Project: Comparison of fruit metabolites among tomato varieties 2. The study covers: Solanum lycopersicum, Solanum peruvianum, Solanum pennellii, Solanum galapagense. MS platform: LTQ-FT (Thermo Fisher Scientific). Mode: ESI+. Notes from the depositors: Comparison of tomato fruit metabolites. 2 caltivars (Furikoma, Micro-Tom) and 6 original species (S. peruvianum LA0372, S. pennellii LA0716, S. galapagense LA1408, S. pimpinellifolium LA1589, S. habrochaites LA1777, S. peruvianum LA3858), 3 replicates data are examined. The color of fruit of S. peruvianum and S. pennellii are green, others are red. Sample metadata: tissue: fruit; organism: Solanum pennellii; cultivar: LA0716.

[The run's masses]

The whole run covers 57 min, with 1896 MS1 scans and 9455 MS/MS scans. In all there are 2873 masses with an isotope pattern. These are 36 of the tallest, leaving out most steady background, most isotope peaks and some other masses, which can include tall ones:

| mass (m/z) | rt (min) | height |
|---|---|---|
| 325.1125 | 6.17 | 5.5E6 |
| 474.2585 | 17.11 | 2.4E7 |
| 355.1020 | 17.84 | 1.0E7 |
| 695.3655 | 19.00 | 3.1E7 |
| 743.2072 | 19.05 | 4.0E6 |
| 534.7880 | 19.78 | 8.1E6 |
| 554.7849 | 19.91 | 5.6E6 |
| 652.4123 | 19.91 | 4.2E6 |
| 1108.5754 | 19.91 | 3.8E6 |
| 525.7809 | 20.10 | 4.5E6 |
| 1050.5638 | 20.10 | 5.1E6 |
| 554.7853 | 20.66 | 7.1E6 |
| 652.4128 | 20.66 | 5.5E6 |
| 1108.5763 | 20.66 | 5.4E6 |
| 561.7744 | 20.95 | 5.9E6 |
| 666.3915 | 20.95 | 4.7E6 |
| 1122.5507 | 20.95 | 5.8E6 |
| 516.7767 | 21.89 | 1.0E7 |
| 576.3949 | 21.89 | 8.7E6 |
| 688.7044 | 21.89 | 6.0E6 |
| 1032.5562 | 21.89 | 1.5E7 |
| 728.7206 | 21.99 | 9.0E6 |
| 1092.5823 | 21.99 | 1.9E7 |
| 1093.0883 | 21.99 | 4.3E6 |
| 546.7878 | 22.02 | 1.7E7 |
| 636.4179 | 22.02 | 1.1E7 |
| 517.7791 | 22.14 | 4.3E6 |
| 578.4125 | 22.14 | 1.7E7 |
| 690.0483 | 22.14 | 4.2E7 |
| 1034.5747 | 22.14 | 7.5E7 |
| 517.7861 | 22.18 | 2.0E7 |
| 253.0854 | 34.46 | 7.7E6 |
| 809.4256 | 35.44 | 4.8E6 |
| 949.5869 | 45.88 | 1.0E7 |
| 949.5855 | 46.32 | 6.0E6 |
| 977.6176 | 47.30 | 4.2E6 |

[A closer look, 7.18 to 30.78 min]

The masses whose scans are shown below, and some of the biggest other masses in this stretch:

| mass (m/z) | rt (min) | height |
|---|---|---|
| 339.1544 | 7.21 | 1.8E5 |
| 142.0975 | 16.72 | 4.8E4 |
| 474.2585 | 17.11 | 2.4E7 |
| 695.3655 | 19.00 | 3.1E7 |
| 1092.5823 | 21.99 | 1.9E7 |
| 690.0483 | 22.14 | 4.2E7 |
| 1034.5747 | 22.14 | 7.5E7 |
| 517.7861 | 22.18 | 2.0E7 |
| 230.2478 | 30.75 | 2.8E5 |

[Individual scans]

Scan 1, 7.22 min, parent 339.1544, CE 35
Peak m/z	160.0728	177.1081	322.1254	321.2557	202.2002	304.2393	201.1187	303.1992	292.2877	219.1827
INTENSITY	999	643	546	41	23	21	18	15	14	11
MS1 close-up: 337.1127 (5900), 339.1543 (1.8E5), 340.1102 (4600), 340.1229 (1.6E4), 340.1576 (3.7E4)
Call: C16H23N2O6+; most likely C16H22N2O6 as [M+H]+. No structure assigned. Confidence 0.93.
Chance of each structure for C16H22N2O6 [M+H]+: NCCc1c[nH]c2ccc(OC3OC(CO)C(O)C(O)C3O)cc12 (in silico) 9%; NCCc1cn(C2CC(O)C(O)C(O)(CO)O2)c2ccc(O)cc12 3%; NCCc1c[nH]c2cc(OC3OC(CO)C(O)C(O)C3O)ccc12 (in silico) 3%; none of these 85%

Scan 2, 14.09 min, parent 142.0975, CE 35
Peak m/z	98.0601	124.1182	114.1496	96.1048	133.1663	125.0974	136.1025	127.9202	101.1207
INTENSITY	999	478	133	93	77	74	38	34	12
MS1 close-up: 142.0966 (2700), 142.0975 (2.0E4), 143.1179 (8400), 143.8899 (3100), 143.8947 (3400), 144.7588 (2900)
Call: Composition C6H12N3O+; not identified further. Confidence 0.91.

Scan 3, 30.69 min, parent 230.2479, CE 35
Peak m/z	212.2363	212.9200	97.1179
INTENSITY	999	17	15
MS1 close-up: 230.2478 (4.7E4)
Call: Composition C14H32NO+; not identified further. Confidence 0.97.
Chance of each structure for C14H31NO [M+H]+: 14-aminotetradecan-1-ol, NCCCCCCCCCCCCCCO 20%; 12-(dimethylamino)dodecan-6-ol, CCCCCC(O)CCCCCCN(C)C 15%; 1-(dimethylamino)dodecan-2-ol, CCCCCCCCCCC(O)CN(C)C 4%; none of these 61%

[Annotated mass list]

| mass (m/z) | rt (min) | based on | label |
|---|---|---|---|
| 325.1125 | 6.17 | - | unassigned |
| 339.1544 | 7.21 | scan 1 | probably C16H22N2O6 [M+H]+ |
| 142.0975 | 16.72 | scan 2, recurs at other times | C6H12N3O+ (perhaps background, or a peak's tail) |
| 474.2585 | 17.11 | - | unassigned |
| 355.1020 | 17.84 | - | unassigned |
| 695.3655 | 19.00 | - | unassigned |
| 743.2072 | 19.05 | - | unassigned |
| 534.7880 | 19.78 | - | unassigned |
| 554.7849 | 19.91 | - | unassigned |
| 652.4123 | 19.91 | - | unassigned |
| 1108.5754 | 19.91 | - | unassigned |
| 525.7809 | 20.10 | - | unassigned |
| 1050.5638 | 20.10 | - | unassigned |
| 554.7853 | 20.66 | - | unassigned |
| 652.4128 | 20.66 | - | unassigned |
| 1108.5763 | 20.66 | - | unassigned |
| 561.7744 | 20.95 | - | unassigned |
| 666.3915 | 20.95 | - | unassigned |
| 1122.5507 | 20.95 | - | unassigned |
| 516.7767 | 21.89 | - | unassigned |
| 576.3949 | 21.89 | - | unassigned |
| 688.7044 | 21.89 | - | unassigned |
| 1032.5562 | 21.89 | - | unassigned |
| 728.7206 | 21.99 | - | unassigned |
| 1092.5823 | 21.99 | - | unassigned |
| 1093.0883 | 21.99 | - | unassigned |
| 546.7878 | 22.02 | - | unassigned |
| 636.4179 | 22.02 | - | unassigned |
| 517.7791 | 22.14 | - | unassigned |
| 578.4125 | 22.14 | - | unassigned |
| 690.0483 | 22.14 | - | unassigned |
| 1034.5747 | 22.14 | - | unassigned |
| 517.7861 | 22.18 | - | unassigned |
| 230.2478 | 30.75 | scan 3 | C14H32NO+ |
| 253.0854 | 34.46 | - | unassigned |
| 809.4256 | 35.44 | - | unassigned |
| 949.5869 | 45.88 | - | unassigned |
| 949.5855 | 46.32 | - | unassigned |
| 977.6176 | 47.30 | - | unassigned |